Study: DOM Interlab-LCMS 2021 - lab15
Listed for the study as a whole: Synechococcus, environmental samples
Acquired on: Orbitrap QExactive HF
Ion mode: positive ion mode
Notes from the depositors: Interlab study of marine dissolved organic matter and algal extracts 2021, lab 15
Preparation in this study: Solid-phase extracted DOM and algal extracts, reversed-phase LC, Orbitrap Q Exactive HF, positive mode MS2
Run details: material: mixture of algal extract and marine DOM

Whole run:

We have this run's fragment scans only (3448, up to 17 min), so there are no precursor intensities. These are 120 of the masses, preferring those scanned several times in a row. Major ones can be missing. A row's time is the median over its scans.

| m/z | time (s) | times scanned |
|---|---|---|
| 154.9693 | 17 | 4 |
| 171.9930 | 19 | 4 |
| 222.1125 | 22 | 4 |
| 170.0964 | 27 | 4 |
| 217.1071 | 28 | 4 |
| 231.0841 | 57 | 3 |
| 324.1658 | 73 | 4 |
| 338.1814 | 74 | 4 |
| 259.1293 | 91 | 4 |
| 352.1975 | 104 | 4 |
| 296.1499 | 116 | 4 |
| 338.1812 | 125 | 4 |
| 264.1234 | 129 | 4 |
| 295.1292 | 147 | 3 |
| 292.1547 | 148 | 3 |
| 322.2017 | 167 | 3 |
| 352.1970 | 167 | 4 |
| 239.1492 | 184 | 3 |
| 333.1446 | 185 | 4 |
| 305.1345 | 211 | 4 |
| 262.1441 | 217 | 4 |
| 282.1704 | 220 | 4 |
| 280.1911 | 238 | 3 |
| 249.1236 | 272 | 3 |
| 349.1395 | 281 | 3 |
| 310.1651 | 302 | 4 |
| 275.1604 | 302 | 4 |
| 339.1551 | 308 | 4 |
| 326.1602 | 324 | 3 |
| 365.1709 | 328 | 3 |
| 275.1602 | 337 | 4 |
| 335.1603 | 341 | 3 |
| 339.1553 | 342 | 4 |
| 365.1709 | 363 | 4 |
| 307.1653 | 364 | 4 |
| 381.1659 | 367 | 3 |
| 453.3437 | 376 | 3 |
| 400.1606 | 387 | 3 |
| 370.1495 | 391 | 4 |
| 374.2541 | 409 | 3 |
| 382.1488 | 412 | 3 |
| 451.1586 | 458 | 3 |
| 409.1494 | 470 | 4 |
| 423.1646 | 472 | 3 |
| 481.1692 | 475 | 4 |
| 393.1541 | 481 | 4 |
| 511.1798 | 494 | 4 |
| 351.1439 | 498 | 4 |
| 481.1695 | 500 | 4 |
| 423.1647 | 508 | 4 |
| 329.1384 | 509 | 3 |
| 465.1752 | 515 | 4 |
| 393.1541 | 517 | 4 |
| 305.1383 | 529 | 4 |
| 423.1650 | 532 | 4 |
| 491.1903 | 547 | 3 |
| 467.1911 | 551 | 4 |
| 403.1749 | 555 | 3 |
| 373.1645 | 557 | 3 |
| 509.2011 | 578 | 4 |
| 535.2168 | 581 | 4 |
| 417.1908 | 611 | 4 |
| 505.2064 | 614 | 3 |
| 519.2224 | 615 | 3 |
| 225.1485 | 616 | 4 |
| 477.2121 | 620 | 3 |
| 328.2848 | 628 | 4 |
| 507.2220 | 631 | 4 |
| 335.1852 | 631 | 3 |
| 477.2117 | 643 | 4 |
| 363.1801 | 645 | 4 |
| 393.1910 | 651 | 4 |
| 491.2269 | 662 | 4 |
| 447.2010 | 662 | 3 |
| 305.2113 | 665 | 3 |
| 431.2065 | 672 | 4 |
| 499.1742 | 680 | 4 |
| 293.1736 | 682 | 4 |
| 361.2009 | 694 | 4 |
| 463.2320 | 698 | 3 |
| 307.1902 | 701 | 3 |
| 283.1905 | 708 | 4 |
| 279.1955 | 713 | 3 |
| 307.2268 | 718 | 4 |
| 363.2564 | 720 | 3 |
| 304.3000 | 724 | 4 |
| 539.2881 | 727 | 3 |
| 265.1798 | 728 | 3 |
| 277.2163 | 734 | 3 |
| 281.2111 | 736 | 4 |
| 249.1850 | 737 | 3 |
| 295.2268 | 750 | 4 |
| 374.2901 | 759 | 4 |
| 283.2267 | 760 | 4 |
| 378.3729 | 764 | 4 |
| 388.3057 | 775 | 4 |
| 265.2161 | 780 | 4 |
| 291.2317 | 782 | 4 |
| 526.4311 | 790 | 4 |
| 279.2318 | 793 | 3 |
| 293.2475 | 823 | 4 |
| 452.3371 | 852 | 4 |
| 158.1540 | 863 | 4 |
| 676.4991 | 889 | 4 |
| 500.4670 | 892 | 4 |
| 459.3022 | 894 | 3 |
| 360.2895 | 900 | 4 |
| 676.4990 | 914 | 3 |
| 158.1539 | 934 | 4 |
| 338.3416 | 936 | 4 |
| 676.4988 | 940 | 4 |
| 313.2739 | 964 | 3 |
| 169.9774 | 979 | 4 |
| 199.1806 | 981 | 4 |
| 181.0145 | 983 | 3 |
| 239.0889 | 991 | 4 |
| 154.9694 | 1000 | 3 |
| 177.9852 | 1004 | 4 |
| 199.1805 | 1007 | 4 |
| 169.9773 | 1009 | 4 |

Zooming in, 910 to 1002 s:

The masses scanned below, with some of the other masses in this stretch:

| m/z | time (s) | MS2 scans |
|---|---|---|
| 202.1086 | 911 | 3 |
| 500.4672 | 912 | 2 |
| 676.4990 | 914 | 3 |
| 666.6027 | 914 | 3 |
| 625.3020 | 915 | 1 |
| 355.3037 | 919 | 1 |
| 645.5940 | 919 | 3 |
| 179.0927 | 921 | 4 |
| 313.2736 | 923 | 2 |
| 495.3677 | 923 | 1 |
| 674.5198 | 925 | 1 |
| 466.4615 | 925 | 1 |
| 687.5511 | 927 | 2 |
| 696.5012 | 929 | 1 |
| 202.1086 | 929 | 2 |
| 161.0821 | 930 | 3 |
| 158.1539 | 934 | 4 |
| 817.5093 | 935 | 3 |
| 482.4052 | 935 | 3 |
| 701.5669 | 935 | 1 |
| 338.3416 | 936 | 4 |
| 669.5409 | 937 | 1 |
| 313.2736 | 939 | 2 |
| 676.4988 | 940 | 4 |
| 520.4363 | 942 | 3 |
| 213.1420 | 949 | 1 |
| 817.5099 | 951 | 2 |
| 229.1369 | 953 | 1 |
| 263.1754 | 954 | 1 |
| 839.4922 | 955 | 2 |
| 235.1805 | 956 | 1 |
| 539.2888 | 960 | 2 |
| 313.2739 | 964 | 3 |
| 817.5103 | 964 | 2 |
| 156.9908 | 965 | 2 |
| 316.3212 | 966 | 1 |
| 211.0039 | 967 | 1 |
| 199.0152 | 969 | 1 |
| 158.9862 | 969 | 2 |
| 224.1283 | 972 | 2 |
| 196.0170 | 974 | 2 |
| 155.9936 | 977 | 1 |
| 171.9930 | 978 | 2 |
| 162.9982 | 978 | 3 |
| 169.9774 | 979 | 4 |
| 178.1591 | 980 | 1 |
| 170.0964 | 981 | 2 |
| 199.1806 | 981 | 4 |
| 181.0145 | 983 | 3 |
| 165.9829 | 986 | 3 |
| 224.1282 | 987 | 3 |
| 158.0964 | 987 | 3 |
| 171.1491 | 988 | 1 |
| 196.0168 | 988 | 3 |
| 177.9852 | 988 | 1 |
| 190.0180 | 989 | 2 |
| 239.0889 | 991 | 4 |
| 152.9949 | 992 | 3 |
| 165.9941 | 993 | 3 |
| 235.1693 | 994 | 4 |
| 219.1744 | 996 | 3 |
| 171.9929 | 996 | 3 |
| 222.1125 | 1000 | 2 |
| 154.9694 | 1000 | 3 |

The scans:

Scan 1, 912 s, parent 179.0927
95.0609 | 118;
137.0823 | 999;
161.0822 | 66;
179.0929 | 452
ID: The ion is C8H11N4O+.
Assigned peaks:
  95.0609: C5H7N2+ loss of C3H4N2O
  137.0823: C6H9N4+ loss of C2H2O
  161.0822: C8H9N4+ loss of H2O
  179.0929: C8H11N4O+ precursor

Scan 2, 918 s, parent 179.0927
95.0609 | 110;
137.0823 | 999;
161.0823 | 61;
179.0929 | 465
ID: The ion is C8H11N4O+.
Assigned peaks:
  95.0609: C5H7N2+ loss of C3H4N2O
  137.0823: C6H9N4+ loss of C2H2O
  161.0823: C8H9N4+ loss of H2O
  179.0929: C8H11N4O+ precursor

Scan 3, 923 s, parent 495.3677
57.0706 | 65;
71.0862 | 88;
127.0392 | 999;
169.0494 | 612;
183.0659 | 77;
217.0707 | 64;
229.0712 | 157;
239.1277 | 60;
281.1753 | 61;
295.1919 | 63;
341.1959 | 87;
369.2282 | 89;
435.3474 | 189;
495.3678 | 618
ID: C29H51O6+; most likely C29H50O6 as [M+H]+. No structure assigned.
Assigned peaks:
  57.0706: C4H9+
  71.0862: C5H11+
  127.0392: C6H7O3+
  169.0494: C8H9O4+
  183.0659: C9H11O4+
  217.0707: C9H13O6+
  229.0712: C10H13O6+
  239.1277: C13H19O4+
  281.1753: C16H25O4+
  295.1919: C17H27O4+
  341.1959: C18H29O6+
  369.2282: C20H33O6+
  435.3474: C27H47O4+ loss of C2H4O2
  495.3678: C29H51O6+ precursor

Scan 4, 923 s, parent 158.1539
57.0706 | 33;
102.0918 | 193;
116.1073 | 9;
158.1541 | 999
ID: C9H20NO+; most likely C9H19NO as [M+H]+. No structure assigned.
Assigned peaks:
  57.0706: C4H9+
  102.0918: C5H12NO+ loss of C4H8
  116.1073: C6H14NO+ loss of C3H6
  158.1541: C9H20NO+ precursor

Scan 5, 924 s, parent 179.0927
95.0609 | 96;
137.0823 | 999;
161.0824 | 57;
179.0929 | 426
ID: The ion is C8H11N4O+.
Assigned peaks:
  95.0609: C5H7N2+ loss of C3H4N2O
  137.0823: C6H9N4+ loss of C2H2O
  161.0824: C8H9N4+ loss of H2O
  179.0929: C8H11N4O+ precursor

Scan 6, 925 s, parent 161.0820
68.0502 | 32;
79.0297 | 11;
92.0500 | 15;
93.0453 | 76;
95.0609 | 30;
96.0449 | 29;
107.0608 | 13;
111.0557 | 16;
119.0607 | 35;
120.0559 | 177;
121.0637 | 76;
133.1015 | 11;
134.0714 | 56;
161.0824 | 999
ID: The ion is C8H9N4+.
Assigned peaks:
  68.0502: C4H6N+ loss of C4H3N3
  79.0297: C4H3N2+ loss of C4H6N2
  92.0500: C6H6N+ loss of C2H3N3
  93.0453: C5H5N2+ loss of C3H4N2
  95.0609: C5H7N2+ loss of C3H2N2
  107.0608: C6H7N2+ loss of C2H2N2
  119.0607: C7H7N2+ loss of CH2N2
  120.0559: C6H6N3+ loss of C2H3N
  121.0637: C6H7N3+•
  134.0714: C7H8N3+ loss of HCN
  161.0824: C8H9N4+ precursor

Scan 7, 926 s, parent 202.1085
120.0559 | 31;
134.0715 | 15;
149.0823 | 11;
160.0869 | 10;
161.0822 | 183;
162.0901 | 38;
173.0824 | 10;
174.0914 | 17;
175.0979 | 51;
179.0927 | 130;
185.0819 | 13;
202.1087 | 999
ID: The ion is C10H12N5+.
Assigned peaks:
  120.0559: C6H6N3+ loss of C4H6N2
  134.0715: C7H8N3+ loss of C3H4N2
  149.0823: C7H9N4+ loss of C3H3N
  160.0869: C9H10N3+ loss of CH2N2
  161.0822: C8H9N4+ loss of C2H3N
  162.0901: C8H10N4+•
  173.0824: C9H9N4+ loss of CH3N
  175.0979: C9H11N4+ loss of HCN
  185.0819: C10H9N4+ loss of NH3
  202.1087: C10H12N5+ precursor

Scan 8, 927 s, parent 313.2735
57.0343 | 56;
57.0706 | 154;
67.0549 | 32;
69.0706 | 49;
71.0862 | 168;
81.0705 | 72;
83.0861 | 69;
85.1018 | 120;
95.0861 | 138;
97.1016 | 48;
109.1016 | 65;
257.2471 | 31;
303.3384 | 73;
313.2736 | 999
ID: The ion is C19H37O3+.
Assigned peaks:
  57.0343: C3H5O+
  57.0706: C4H9+
  67.0549: C5H7+
  69.0706: C5H9+
  71.0862: C5H11+
  81.0705: C6H9+
  83.0861: C6H11+
  85.1018: C6H13+
  95.0861: C7H11+
  97.1016: C7H13+
  109.1016: C8H13+
  257.2471: C16H33O2+ loss of C3H4O
  313.2736: C19H37O3+ precursor

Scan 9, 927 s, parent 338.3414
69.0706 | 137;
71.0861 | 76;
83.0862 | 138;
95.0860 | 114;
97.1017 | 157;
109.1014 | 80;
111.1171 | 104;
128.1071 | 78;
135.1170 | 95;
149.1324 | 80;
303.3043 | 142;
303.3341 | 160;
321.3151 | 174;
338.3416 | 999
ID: C22H44NO+; most likely C22H43NO as [M+H]+. No structure assigned.
Assigned peaks:
  69.0706: C5H9+
  71.0861: C5H11+
  83.0862: C6H11+
  95.0860: C7H11+
  97.1017: C7H13+
  109.1014: C8H13+
  111.1171: C8H15+
  128.1071: C7H14NO+
  135.1170: C10H15+
  149.1324: C11H17+
  303.3043: C22H39+ loss of H2O + NH3
  321.3151: C22H41O+ loss of NH3
  338.3416: C22H44NO+ precursor

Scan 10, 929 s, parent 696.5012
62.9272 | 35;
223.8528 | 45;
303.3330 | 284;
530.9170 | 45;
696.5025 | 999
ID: The ion is C37H71NNaO9+. Another ion of the same compound would help confirm this.

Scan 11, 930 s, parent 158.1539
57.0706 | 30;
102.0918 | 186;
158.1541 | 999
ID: C9H20NO+; most likely C9H19NO as [M+H]+. No structure assigned.
Assigned peaks:
  57.0706: C4H9+
  102.0918: C5H12NO+ loss of C4H8
  158.1541: C9H20NO+ precursor

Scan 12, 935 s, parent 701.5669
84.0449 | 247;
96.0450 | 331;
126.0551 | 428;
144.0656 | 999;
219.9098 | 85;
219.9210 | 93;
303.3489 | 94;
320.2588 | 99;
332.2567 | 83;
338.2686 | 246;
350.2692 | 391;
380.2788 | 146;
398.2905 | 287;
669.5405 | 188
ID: Formula candidates: C39H77N2O8+, score 0.53. If C39H77N2O8+: assigned ions: 669.5405 C38H73N2O7+, 398.2905 C22H40NO5+, 380.2788 C22H38NO4+, 350.2692 C21H36NO3+, 338.2686 C20H36NO3+, 320.2588 C20H34NO2+, 144.0656 C6H10NO3+, 126.0551 C6H8NO2+, 96.0450 C5H6NO+, 84.0449 C4H6NO+. Mass differences fit CH4O to 669.5405.

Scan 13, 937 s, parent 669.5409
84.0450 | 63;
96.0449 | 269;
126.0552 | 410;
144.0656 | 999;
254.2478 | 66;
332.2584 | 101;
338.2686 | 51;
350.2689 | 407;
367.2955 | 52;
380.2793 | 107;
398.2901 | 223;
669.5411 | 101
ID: Tentative composition C38H73N2O7+.
Assigned peaks:
  84.0450: C4H6NO+
  96.0449: C5H6NO+
  126.0552: C6H8NO2+
  144.0656: C6H10NO3+
  254.2478: C16H32NO+
  332.2584: C21H34NO2+
  338.2686: C20H36NO3+
  350.2689: C21H36NO3+
  367.2955: C21H39N2O3+
  380.2793: C22H38NO4+
  398.2901: C22H40NO5+
  669.5411: C38H73N2O7+ precursor

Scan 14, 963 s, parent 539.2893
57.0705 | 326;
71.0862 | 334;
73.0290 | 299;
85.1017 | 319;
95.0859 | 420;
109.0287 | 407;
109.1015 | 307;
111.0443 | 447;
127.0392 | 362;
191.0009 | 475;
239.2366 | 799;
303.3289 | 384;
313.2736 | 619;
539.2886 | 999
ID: Tentative composition C25H47O10S+.
Assigned peaks:
  57.0705: C4H9+
  71.0862: C5H11+
  73.0290: C3H5O2+
  85.1017: C6H13+
  95.0859: C7H11+
  109.0287: C6H5O2+
  109.1015: C8H13+
  111.0443: C6H7O2+
  127.0392: C6H7O3+
  191.0009: C6H7O5S+
  239.2366: C16H31O+
  313.2736: C19H37O3+
  539.2886: C25H47O10S+ precursor

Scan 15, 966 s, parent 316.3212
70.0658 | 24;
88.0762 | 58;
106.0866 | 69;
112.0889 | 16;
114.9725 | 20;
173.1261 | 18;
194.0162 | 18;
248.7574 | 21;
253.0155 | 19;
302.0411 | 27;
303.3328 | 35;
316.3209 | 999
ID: Tentative composition C19H42NO2+.
Assigned peaks:
  70.0658: C4H8N+
  88.0762: C4H10NO+
  106.0866: C4H12NO2+
  316.3209: C19H42NO2+ precursor
Possible structures for C19H38O2 [M+NH4]+ (probability):
  FA 19:0, CCCCCCCCCCCCCCCCCCC(=O)O, p=0.29
  Methyl stearate, CCCCCCCCCCCCCCCCCC(=O)OC, p=0.07
  not listed, p=0.64

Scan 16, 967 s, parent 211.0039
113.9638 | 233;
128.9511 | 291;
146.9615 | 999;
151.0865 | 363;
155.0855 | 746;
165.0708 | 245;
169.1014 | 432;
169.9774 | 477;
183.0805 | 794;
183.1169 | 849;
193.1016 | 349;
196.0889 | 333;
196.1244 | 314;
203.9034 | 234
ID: Unknown.

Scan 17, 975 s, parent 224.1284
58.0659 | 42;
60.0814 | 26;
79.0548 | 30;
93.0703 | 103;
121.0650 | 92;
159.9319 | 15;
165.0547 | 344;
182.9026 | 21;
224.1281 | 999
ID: The ion is C12H18NO3+.
Assigned peaks:
  58.0659: C3H8N+
  60.0814: C3H10N+
  79.0548: C6H7+
  93.0703: C7H9+
  121.0650: C8H9O+
  165.0547: C9H9O3+ loss of C3H9N
  224.1281: C12H18NO3+ precursor

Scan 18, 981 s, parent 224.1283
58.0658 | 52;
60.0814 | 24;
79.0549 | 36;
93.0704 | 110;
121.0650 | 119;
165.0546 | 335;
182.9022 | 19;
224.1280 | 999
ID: The ion is C12H18NO3+.
Assigned peaks:
  58.0658: C3H8N+
  60.0814: C3H10N+
  79.0549: C6H7+
  93.0704: C7H9+
  121.0650: C8H9O+
  165.0546: C9H9O3+ loss of C3H9N
  224.1280: C12H18NO3+ precursor

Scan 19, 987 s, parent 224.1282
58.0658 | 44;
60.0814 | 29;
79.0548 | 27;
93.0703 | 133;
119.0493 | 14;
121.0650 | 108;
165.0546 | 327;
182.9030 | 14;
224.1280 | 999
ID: The ion is C12H18NO3+.
Assigned peaks:
  58.0658: C3H8N+
  60.0814: C3H10N+
  79.0548: C6H7+
  93.0703: C7H9+
  119.0493: C8H7O+
  121.0650: C8H9O+
  165.0546: C9H9O3+ loss of C3H9N
  224.1280: C12H18NO3+ precursor

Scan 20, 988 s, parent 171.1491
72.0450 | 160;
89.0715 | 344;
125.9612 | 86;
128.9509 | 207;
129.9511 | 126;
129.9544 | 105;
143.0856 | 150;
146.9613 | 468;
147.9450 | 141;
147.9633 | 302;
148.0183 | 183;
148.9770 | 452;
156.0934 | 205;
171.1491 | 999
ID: Tentative composition C9H19N2O+.

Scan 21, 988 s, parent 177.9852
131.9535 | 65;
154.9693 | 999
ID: Reads as inorganic or metal-containing ion.

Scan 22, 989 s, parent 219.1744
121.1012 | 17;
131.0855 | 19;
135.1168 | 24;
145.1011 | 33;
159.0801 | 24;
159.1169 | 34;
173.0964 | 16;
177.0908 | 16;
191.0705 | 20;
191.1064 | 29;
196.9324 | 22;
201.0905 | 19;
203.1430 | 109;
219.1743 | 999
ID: The ion is C15H23O+.
Assigned peaks:
  121.1012: C9H13+ loss of C6H10O
  131.0855: C10H11+ loss of C5H12O
  135.1168: C10H15+ loss of C5H8O
  145.1011: C11H13+ loss of C4H10O
  159.1169: C12H15+ loss of C3H8O
  203.1430: C14H19O+ loss of CH4
  219.1743: C15H23O+ precursor
Possible structures for C15H22O [M+H]+ (probability):
  Buddledin C, C=C1CCC=C(C)C(=O)CC2C1CC2(C)C, p=0.11
  C=C1CCC23CC1C(C)(C)C2CC(=O)C3C, p=0.05
  not listed, p=0.84

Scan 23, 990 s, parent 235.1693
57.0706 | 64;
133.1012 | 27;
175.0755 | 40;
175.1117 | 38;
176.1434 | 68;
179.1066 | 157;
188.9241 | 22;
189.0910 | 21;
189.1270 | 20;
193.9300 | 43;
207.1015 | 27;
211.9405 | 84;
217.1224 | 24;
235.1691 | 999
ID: The ion is C15H23O2+.
Assigned peaks:
  57.0706: C4H9+
  133.1012: C10H13+
  175.1117: C12H15O+ loss of C3H8O
  179.1066: C11H15O2+ loss of C4H8
  189.1270: C13H17O+ loss of C2H6O
  235.1691: C15H23O2+ precursor

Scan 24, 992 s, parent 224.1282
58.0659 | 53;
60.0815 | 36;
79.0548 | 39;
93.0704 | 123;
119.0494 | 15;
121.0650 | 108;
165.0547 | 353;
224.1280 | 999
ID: The ion is C12H18NO3+.
Assigned peaks:
  58.0659: C3H8N+
  60.0815: C3H10N+
  79.0548: C6H7+
  93.0704: C7H9+
  119.0494: C8H7O+
  121.0650: C8H9O+
  165.0547: C9H9O3+ loss of C3H9N
  224.1280: C12H18NO3+ precursor

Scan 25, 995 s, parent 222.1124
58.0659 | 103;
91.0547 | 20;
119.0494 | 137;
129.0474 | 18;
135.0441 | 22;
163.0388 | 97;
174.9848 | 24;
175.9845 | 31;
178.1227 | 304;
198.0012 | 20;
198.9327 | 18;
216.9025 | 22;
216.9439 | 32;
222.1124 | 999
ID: The ion is C12H16NO3+.
Assigned peaks:
  58.0659: C3H8N+
  91.0547: C7H7+
  119.0494: C8H7O+
  135.0441: C8H7O2+ loss of C4H9NO
  163.0388: C9H7O3+ loss of C3H9N
  178.1227: C11H16NO+ loss of CO2
  222.1124: C12H16NO3+ precursor
Possible structures for C12H16NO3 [M]+ (probability):
  C[N+](C)(C)CC(=O)c1ccc(C(=O)O)cc1 (in silico), p=0.09
  C[N+](C)(C)C(C(=O)O)C(=O)c1ccccc1 (in silico), p=0.07
  not listed, p=0.84

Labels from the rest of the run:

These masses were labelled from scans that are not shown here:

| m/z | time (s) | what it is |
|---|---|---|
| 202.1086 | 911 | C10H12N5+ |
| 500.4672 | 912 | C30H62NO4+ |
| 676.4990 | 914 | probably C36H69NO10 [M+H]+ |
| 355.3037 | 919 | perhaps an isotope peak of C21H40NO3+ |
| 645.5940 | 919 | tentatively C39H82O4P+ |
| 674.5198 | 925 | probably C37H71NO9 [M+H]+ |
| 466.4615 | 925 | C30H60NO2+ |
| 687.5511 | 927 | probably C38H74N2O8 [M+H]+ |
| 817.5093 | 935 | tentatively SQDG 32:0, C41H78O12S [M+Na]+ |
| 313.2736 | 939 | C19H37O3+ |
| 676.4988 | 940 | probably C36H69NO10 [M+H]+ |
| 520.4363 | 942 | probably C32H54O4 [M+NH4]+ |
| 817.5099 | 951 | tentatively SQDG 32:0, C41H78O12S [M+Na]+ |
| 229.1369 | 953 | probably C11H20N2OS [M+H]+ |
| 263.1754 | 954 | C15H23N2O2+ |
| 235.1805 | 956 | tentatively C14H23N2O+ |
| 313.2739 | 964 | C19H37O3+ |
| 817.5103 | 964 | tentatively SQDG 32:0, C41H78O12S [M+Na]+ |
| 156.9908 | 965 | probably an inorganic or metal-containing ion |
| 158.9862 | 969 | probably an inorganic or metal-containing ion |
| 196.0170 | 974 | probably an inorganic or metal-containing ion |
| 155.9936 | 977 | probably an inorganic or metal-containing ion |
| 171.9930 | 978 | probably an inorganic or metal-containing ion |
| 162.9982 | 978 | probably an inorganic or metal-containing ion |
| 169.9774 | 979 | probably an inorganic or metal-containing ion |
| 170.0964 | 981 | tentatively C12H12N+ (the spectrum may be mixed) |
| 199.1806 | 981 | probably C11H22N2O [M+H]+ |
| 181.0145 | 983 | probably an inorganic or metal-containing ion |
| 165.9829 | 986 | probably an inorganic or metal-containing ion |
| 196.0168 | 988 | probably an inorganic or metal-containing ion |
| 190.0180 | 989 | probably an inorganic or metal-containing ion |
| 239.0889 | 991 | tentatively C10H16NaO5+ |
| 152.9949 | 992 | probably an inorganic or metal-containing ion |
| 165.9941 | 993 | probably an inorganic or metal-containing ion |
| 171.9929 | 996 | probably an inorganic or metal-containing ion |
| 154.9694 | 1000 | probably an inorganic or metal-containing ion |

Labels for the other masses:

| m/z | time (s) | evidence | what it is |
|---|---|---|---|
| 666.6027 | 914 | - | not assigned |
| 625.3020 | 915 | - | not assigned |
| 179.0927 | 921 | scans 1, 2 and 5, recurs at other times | C8H11N4O+ (perhaps background, or a peak's tail) |
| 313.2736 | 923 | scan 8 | C19H37O3+ |
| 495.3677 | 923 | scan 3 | probably C29H50O6 [M+H]+ |
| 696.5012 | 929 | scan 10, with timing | probably [M+Na]+ of the molecule that gives 674.5198 (C37H71NO9) |
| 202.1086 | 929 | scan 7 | C10H12N5+ |
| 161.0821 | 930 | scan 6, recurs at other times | C8H9N4+ (perhaps background, or a peak's tail) |
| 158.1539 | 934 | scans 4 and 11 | probably C9H19NO [M+H]+ |
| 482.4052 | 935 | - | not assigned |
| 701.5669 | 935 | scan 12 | not assigned |
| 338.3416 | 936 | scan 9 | probably C22H43NO [M+H]+ |
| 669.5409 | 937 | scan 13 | tentatively C38H73N2O7+ |
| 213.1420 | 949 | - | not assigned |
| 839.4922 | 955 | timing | probably [M+2Na-H]+ of the molecule that gives 817.5099 (tentatively SQDG 32:0) |
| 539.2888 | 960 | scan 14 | tentatively C25H47O10S+ |
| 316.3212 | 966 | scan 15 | tentatively C19H42NO2+ |
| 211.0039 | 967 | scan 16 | not assigned |
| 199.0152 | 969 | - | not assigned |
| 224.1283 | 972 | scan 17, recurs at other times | C12H18NO3+ (perhaps background, or a peak's tail) |
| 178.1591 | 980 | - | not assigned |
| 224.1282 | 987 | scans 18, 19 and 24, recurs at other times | C12H18NO3+ (perhaps background, or a peak's tail) |
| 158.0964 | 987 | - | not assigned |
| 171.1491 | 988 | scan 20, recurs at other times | tentatively C9H19N2O+ (perhaps background, or a peak's tail) |
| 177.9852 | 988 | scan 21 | probably an inorganic or metal-containing ion |
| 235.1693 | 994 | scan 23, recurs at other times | C15H23O2+ (perhaps background, or a peak's tail) |
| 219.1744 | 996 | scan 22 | C15H23O+ |
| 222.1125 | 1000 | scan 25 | C12H16NO3+ |

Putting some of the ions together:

- At 925 s, 2 masses probably come from one molecule, C37H71NO9: 674.5198 [M+H]+ and 696.5012 [M+Na]+.
- At 951 s, 2 masses probably come from one molecule, tentatively SQDG 32:0 (C41H78O12S): 817.5099 [M+Na]+ and 839.4922 [M+2Na-H]+.